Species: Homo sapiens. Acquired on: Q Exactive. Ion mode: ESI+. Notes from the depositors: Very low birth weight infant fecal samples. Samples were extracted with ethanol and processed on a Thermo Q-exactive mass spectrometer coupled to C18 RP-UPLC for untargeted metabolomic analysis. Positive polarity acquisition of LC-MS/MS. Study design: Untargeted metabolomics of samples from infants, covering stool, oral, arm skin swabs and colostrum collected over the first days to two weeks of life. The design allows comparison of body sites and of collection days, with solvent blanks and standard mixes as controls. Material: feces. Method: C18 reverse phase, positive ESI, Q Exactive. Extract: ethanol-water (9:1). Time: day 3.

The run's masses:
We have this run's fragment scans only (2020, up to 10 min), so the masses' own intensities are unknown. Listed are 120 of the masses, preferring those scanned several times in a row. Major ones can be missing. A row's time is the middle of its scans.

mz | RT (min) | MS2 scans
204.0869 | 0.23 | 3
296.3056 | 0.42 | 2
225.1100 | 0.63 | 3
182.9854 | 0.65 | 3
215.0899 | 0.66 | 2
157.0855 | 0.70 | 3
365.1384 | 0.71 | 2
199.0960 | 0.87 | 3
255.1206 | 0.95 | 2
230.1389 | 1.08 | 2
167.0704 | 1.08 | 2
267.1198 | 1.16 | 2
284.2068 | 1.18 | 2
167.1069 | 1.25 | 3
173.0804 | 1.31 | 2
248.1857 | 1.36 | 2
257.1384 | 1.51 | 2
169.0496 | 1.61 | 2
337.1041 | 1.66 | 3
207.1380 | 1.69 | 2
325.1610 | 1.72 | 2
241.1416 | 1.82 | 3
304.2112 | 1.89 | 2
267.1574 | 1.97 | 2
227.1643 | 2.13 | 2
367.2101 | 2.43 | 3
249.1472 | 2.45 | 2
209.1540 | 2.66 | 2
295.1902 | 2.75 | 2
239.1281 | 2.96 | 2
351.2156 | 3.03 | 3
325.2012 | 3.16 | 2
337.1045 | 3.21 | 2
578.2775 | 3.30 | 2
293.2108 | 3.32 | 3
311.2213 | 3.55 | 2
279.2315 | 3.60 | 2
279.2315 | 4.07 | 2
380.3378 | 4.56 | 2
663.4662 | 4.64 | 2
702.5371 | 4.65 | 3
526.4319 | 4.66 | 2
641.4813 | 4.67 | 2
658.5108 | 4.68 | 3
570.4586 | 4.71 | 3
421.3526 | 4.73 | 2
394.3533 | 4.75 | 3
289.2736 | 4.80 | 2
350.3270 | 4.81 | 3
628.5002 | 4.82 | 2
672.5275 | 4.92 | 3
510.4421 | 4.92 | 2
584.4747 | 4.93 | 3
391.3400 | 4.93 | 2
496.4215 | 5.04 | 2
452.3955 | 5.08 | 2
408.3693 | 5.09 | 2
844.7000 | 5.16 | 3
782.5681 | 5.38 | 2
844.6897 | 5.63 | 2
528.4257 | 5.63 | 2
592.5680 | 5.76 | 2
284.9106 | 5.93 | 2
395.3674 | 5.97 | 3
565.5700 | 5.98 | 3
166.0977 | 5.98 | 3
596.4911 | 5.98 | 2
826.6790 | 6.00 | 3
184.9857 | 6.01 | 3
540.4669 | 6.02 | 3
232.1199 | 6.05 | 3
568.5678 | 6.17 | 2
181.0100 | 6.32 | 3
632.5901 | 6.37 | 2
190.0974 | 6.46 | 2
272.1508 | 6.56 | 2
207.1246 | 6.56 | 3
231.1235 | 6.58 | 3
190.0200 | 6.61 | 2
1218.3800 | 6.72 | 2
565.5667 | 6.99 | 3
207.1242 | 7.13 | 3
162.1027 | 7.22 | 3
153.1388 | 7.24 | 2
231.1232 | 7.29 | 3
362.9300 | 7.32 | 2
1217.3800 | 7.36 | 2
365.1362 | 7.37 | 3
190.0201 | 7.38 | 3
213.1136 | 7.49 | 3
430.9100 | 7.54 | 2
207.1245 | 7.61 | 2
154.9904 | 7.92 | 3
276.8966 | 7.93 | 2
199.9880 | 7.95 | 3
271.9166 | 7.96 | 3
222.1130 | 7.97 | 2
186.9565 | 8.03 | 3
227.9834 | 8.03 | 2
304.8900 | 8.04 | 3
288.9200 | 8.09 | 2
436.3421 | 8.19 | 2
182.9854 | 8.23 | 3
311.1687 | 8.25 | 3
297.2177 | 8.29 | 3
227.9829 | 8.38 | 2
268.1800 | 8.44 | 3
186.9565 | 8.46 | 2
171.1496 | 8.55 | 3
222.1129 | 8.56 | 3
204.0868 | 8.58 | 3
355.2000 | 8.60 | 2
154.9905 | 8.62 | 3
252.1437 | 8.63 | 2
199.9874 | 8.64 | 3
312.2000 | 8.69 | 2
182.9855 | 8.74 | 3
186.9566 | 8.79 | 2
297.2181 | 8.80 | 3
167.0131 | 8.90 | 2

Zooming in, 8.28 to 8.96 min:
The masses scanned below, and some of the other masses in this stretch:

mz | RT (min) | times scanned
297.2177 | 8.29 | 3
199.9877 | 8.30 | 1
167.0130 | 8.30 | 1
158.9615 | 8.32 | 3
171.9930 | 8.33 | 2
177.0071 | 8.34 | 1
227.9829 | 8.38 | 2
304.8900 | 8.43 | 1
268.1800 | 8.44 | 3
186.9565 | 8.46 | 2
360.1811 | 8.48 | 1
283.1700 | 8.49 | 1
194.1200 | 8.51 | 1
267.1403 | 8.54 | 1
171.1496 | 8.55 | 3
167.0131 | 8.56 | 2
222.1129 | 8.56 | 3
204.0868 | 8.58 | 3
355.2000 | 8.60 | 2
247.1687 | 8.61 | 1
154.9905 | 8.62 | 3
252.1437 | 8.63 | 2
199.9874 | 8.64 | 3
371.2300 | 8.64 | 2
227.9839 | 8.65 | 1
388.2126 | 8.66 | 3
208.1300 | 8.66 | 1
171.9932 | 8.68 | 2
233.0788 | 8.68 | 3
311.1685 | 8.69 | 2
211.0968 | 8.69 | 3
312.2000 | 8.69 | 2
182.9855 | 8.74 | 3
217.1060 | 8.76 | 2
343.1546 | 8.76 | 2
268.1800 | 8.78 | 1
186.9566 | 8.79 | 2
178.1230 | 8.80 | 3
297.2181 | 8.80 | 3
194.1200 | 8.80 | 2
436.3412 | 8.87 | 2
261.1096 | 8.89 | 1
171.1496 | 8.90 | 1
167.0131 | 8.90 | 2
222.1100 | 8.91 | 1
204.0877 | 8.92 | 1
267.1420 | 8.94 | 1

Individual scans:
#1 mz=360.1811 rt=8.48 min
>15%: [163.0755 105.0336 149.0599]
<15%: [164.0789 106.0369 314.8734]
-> [M+NH4]+ of C20H22O5; best candidate, uncertain: Di(propylene glycol) dibenzoate, CC(COCC(C)OC(=O)c1ccccc1)OC(=O)c1ccccc1.
Structure candidates for C20H22O5 [M+NH4]+, most likely first:
- Di(propylene glycol) dibenzoate, CC(COCC(C)OC(=O)c1ccccc1)OC(=O)c1ccccc1, p=63%
- 2-(2-benzoyloxypropoxy)propyl benzoate, CC(COC(=O)c1ccccc1)OCC(C)OC(=O)c1ccccc1, p=14%
- 2-(1-benzoyloxypropan-2-yloxy)propyl benzoate, CC(COC(=O)c1ccccc1)OC(C)COC(=O)c1ccccc1, p=6%
- 3-(3-benzoyloxypropoxy)propyl benzoate, O=C(OCCCOCCCOC(=O)c1ccccc1)c1ccccc1, p=4%
- none of these, p=13%
Peak formulas, by exact mass:
- 105.0336 C7H5O+
- 149.0599 C9H9O2+
- 163.0755 C10H11O2+

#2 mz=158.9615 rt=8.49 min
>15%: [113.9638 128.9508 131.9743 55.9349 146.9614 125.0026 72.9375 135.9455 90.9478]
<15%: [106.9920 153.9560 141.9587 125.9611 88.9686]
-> Likely salt cluster ion.

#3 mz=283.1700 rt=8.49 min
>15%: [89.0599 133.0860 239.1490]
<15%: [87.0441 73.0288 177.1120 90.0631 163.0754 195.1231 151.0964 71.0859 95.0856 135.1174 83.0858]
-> Low-mass fragments fit 89.0599 C4H9O2+, 87.0441 C4H7O2+, 73.0288 C3H5O2+. Commonly read as 89.0599 (polyethylene glycol unit), though other structures fit.

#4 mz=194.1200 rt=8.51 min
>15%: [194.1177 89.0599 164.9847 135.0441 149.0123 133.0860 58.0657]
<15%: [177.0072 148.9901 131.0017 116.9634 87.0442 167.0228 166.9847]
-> C11H16NO2+; most likely C11H15NO2 as [M+H]+. No structure assigned.
Peak formulas, by exact mass:
- 58.0657 C3H8N+
- 87.0442 C4H7O2+
- 135.0441 C8H7O2+ (loss of C3H9N)
- 194.1177 C11H16NO2+ precursor

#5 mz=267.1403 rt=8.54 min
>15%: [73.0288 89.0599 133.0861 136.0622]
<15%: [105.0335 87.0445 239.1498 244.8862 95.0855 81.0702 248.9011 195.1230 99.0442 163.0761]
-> Low-mass fragments fit 95.0855 C7H11+, 89.0599 C4H9O2+, 87.0445 C4H7O2+, 81.0702 C6H9+, 73.0288 C3H5O2+. Commonly read as 89.0599 (polyethylene glycol unit), though other structures fit.

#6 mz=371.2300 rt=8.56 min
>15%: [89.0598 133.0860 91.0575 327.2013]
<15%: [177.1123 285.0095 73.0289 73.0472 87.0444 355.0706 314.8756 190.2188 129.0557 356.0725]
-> Likely Octaethylene glycol, OCCOCCOCCOCCOCCOCCOCCOCCO or a close isomer (C16H34O9, [M+H]+).
Structure candidates for C16H34O9 [M+H]+, most likely first:
- Octaethylene glycol, OCCOCCOCCOCCOCCOCCOCCOCCO, p=44%
- none of these, p=56%
Peak formulas, by exact mass:
- 73.0289 C3H5O2+
- 87.0444 C4H7O2+
- 89.0598 C4H9O2+
- 133.0860 C6H13O3+
- 177.1123 C8H17O4+
- 327.2013 C14H31O8+ (loss of C2H4O)

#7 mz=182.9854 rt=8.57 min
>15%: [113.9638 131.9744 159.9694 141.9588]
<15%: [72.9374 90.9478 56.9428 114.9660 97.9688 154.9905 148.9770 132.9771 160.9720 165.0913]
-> Likely inorganic or metal-containing ion.

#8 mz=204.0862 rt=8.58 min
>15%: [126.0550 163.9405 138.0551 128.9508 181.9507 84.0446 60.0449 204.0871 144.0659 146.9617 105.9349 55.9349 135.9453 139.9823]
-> [M+H-H2O]+ of C8H15NO6; a weak lead is N-acetylglucosamine, CC(=O)NC1C(O)OC(CO)C(O)C1O or something close to it. Much of the strong signal is not assigned to this ion.

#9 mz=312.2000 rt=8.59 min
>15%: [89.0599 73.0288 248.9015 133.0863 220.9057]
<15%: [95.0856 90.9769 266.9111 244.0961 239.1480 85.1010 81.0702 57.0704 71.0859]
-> C13H30NO7+; most likely C13H26O7 as [M+NH4]+. No structure assigned.
Structure candidates for C13H26O7 [M+NH4]+, most likely first:
- O=CCCOCCOCCOCCOCCOCCO (in silico), p=17%
- OCCOCCOCCOCCOCCOCC1CO1, p=6%
- none of these, p=77%
Peak formulas, by exact mass:
- 57.0704 C4H9+
- 71.0859 C5H11+
- 73.0288 C3H5O2+
- 81.0702 C6H9+
- 85.1010 C6H13+
- 89.0599 C4H9O2+
- 95.0856 C7H11+
- 133.0863 C6H13O3+
- 239.1480 C10H23O6+ (loss of C3H7NO)

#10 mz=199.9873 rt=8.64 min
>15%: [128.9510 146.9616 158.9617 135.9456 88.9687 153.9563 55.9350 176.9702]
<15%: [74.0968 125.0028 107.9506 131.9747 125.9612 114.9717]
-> Likely inorganic or metal-containing ion.

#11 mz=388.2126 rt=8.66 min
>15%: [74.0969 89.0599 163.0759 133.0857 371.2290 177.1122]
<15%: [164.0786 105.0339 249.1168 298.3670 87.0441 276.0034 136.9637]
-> Ion formula probably C22H30NO5+.
Peak formulas, by exact mass:
- 74.0969 C4H12N+
- 87.0441 C4H7O2+
- 105.0339 C7H5O+
- 163.0759 C10H11O2+

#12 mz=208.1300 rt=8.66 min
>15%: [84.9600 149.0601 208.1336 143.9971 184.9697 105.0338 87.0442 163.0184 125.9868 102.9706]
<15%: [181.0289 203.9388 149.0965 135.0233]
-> Low-mass fragments fit 87.0442 C4H7O2+.

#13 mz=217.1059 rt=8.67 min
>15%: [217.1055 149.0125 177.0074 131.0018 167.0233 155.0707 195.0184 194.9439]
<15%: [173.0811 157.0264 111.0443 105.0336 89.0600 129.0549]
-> Low-mass fragments fit 155.0707 C8H11O3+, 111.0443 C6H7O2+.

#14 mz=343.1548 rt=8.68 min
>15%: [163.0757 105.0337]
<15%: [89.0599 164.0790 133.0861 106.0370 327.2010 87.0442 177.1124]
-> [M+H]+ of C20H22O5; best candidate, uncertain: Di(propylene glycol) dibenzoate, CC(COCC(C)OC(=O)c1ccccc1)OC(=O)c1ccccc1. Likely class: Benzene and substituted derivatives.
Structure candidates for C20H22O5 [M+H]+, most likely first:
- Di(propylene glycol) dibenzoate, CC(COCC(C)OC(=O)c1ccccc1)OC(=O)c1ccccc1, p=60%
- 2-(2-benzoyloxypropoxy)propyl benzoate, CC(COC(=O)c1ccccc1)OCC(C)OC(=O)c1ccccc1, p=11%
- 3-(3-benzoyloxypropoxy)propyl benzoate, O=C(OCCCOCCCOC(=O)c1ccccc1)c1ccccc1, p=10%
- 2-(1-benzoyloxypropan-2-yloxy)propyl benzoate, CC(COC(=O)c1ccccc1)OC(C)COC(=O)c1ccccc1, p=9%
- none of these, p=10%
Peak formulas, by exact mass:
- 105.0337 C7H5O+
- 163.0757 C10H11O2+

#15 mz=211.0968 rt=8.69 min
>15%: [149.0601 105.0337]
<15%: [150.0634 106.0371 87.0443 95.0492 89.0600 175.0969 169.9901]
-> [M+H]+ of C11H14O4; a weak lead is 2-(2-Hydroxyethoxy)ethyl benzoate, O=C(OCCOCCO)c1ccccc1 or something close to it. Likely class: Benzene and substituted derivatives.
Structure candidates for C11H14O4 [M+H]+, most likely first:
- 2-(2-Hydroxyethoxy)ethyl benzoate, O=C(OCCOCCO)c1ccccc1, p=45%
- none of these, p=55%
Peak formulas, by exact mass:
- 105.0337 C7H5O+
- 149.0601 C9H9O2+ (loss of C2H6O2)

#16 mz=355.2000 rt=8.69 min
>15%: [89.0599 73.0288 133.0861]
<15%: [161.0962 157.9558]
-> Low-mass fragments fit 89.0599 C4H9O2+, 73.0288 C3H5O2+. Commonly read as 89.0599 (polyethylene glycol unit), though other structures fit.

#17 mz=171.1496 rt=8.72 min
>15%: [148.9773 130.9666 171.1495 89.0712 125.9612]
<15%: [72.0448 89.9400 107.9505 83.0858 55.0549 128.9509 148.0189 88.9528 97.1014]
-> Ion formula probably C9H19N2O+. Much of the strong signal is not assigned to this ion.

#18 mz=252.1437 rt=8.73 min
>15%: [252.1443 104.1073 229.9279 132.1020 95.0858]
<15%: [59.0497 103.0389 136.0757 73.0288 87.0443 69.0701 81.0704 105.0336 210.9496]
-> Ion formula probably C10H22NO6+. A better scan would help confirm this.
Peak formulas, by exact mass:
- 59.0497 C3H7O+
- 69.0701 C5H9+
- 73.0288 C3H5O2+
- 81.0704 C6H9+
- 87.0443 C4H7O2+
- 95.0858 C7H11+
- 103.0389 C4H7O3+
- 105.0336 C7H5O+
- 252.1443 C10H22NO6+ precursor

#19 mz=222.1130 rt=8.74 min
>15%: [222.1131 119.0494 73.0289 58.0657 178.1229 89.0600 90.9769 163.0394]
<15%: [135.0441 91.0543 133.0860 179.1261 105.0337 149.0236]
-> Ion formula probably C12H16NO3+.
Peak formulas, by exact mass:
- 58.0657 C3H8N+
- 73.0289 C3H5O2+
- 91.0543 C7H7+
- 105.0337 C7H5O+
- 119.0494 C8H7O+
- 135.0441 C8H7O2+ (loss of C4H9NO)
- 149.0236 C8H5O3+ (loss of C4H11N)
- 163.0394 C9H7O3+ (loss of C3H9N)
- 178.1229 C11H16NO+ (loss of CO2)
- 222.1131 C12H16NO3+ precursor

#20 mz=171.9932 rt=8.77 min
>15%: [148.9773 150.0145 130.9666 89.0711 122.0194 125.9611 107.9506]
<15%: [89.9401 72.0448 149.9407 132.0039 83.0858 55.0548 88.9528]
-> Likely inorganic or metal-containing ion.

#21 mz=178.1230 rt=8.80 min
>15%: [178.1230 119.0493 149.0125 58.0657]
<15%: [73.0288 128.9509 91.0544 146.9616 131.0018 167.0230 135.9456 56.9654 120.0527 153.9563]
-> [M]+ of C11H16NO; a weak lead is trimethyl(phenacyl)azanium, C[N+](C)(C)CC(=O)c1ccccc1 or something close to it.
Structure candidates for C11H16NO [M]+, most likely first:
- trimethyl(phenacyl)azanium, C[N+](C)(C)CC(=O)c1ccccc1, p=43%
- none of these, p=57%
Peak formulas, by exact mass:
- 58.0657 C3H8N+
- 91.0544 C7H7+ (loss of C4H9NO)
- 119.0493 C8H7O+ (loss of C3H9N)
- 178.1230 C11H16NO+ precursor

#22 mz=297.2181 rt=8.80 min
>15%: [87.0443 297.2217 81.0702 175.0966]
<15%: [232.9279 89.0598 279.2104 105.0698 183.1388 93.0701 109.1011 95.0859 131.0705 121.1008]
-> Low-mass fragments fit 121.1008 C9H13+, 109.1011 C8H13+, 105.0698 C8H9+, 95.0859 C7H11+, 93.0701 C7H9+, 89.0598 C4H9O2+, 87.0443 C4H7O2+, 81.0702 C6H9+.

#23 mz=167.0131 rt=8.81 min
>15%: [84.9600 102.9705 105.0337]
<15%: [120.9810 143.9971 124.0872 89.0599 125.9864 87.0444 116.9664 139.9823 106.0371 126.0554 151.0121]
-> Likely inorganic or metal-containing ion.

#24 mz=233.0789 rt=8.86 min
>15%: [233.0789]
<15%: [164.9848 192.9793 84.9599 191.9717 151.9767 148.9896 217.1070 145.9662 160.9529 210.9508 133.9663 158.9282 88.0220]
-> Likely inorganic or metal-containing ion. A better scan would help confirm this.

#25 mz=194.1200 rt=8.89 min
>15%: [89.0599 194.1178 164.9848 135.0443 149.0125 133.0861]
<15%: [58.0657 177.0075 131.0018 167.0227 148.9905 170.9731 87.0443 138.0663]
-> C11H16NO2+; most likely C11H15NO2 as [M+H]+. No structure assigned.
Peak formulas, by exact mass:
- 58.0657 C3H8N+
- 87.0443 C4H7O2+
- 135.0443 C8H7O2+ (loss of C3H9N)
- 194.1178 C11H16NO2+ precursor

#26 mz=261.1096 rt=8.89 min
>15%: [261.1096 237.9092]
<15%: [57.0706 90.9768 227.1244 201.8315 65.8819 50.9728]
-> Likely inorganic or metal-containing ion. A better scan would help confirm this.

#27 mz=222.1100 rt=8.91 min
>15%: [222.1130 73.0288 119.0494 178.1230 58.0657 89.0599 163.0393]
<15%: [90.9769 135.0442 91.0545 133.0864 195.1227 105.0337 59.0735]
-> C12H16NO3+; most likely C12H15NO3 as [M+H]+. No structure assigned.
Peak formulas, by exact mass:
- 58.0657 C3H8N+
- 73.0288 C3H5O2+
- 91.0545 C7H7+
- 105.0337 C7H5O+
- 119.0494 C8H7O+
- 135.0442 C8H7O2+ (loss of C4H9NO)
- 163.0393 C9H7O3+ (loss of C3H9N)
- 178.1230 C11H16NO+ (loss of CO2)
- 222.1130 C12H16NO3+ precursor

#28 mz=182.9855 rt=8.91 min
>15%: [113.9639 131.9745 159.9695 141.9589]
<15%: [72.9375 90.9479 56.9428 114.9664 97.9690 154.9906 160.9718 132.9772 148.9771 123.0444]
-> Likely inorganic or metal-containing ion.

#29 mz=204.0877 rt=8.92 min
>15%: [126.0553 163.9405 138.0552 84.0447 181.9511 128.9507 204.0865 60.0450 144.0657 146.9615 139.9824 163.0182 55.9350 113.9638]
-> [M+H-H2O]+ of C8H15NO6; a weak lead is N-acetylglucosamine, CC(=O)NC1C(O)OC(CO)C(O)C1O or something close to it.

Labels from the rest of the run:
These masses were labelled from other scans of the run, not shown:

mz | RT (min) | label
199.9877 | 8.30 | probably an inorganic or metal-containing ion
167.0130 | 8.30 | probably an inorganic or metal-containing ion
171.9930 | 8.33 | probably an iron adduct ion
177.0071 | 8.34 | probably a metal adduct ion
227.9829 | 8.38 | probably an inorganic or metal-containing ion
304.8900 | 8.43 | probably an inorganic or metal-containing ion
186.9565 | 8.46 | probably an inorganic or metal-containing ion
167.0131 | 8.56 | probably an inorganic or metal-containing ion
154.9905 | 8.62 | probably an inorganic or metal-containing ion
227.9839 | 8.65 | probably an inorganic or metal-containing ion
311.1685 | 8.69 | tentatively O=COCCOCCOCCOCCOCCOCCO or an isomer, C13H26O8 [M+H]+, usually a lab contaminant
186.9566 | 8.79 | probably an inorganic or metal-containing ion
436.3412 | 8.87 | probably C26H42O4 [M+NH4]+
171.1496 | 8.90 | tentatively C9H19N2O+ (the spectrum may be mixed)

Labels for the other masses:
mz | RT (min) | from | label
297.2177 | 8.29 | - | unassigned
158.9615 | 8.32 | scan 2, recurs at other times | probably a salt cluster ion (perhaps background, or a peak's tail)
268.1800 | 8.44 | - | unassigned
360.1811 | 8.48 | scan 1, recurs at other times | tentatively Di(propylene glycol) dibenzoate, C20H22O5 [M+NH4]+, usually a lab contaminant (perhaps background, or a peak's tail)
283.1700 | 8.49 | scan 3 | unassigned
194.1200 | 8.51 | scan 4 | probably C11H15NO2 [M+H]+
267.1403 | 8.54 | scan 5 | unassigned
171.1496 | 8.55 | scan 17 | tentatively C9H19N2O+ (the spectrum may be mixed)
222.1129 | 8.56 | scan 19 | tentatively C12H16NO3+
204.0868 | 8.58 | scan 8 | tentatively N-acetylglucosamine or an isomer, C8H15NO6 [M+H-H2O]+ (the spectrum may be mixed)
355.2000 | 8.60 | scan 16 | unassigned
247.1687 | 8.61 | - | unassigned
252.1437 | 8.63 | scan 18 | tentatively C10H22NO6+
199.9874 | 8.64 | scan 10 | probably an inorganic or metal-containing ion
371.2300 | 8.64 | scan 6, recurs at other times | likely Octaethylene glycol or an isomer, C16H34O9 [M+H]+, usually a lab contaminant (perhaps background, or a peak's tail)
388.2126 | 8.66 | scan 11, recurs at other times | tentatively C22H30NO5+ (perhaps background, or a peak's tail)
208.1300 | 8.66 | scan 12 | unassigned
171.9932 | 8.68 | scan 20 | probably an inorganic or metal-containing ion
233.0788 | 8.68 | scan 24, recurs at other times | probably an inorganic or metal-containing ion (perhaps background, or a peak's tail)
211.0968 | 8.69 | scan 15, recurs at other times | tentatively 2-(2-Hydroxyethoxy)ethyl benzoate or an isomer, C11H14O4 [M+H]+, usually a lab contaminant (perhaps background, or a peak's tail)
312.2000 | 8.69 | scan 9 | probably C13H26O7 [M+NH4]+
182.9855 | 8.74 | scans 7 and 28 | probably an inorganic or metal-containing ion
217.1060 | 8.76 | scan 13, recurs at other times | unassigned (perhaps background, or a peak's tail)
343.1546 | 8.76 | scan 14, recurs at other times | tentatively Di(propylene glycol) dibenzoate, C20H22O5 [M+H]+, usually a lab contaminant (perhaps background, or a peak's tail)
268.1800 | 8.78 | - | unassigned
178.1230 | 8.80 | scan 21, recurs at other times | tentatively trimethyl(phenacyl)azanium or an isomer, C11H16NO [M]+ (perhaps background, or a peak's tail)
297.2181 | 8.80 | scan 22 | unassigned
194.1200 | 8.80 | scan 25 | probably C11H15NO2 [M+H]+
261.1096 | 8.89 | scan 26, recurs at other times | probably an inorganic or metal-containing ion (perhaps background, or a peak's tail)
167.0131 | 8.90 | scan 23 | probably an inorganic or metal-containing ion
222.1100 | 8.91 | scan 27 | probably C12H15NO3 [M+H]+
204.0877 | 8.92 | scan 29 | tentatively N-acetylglucosamine or an isomer, C8H15NO6 [M+H-H2O]+
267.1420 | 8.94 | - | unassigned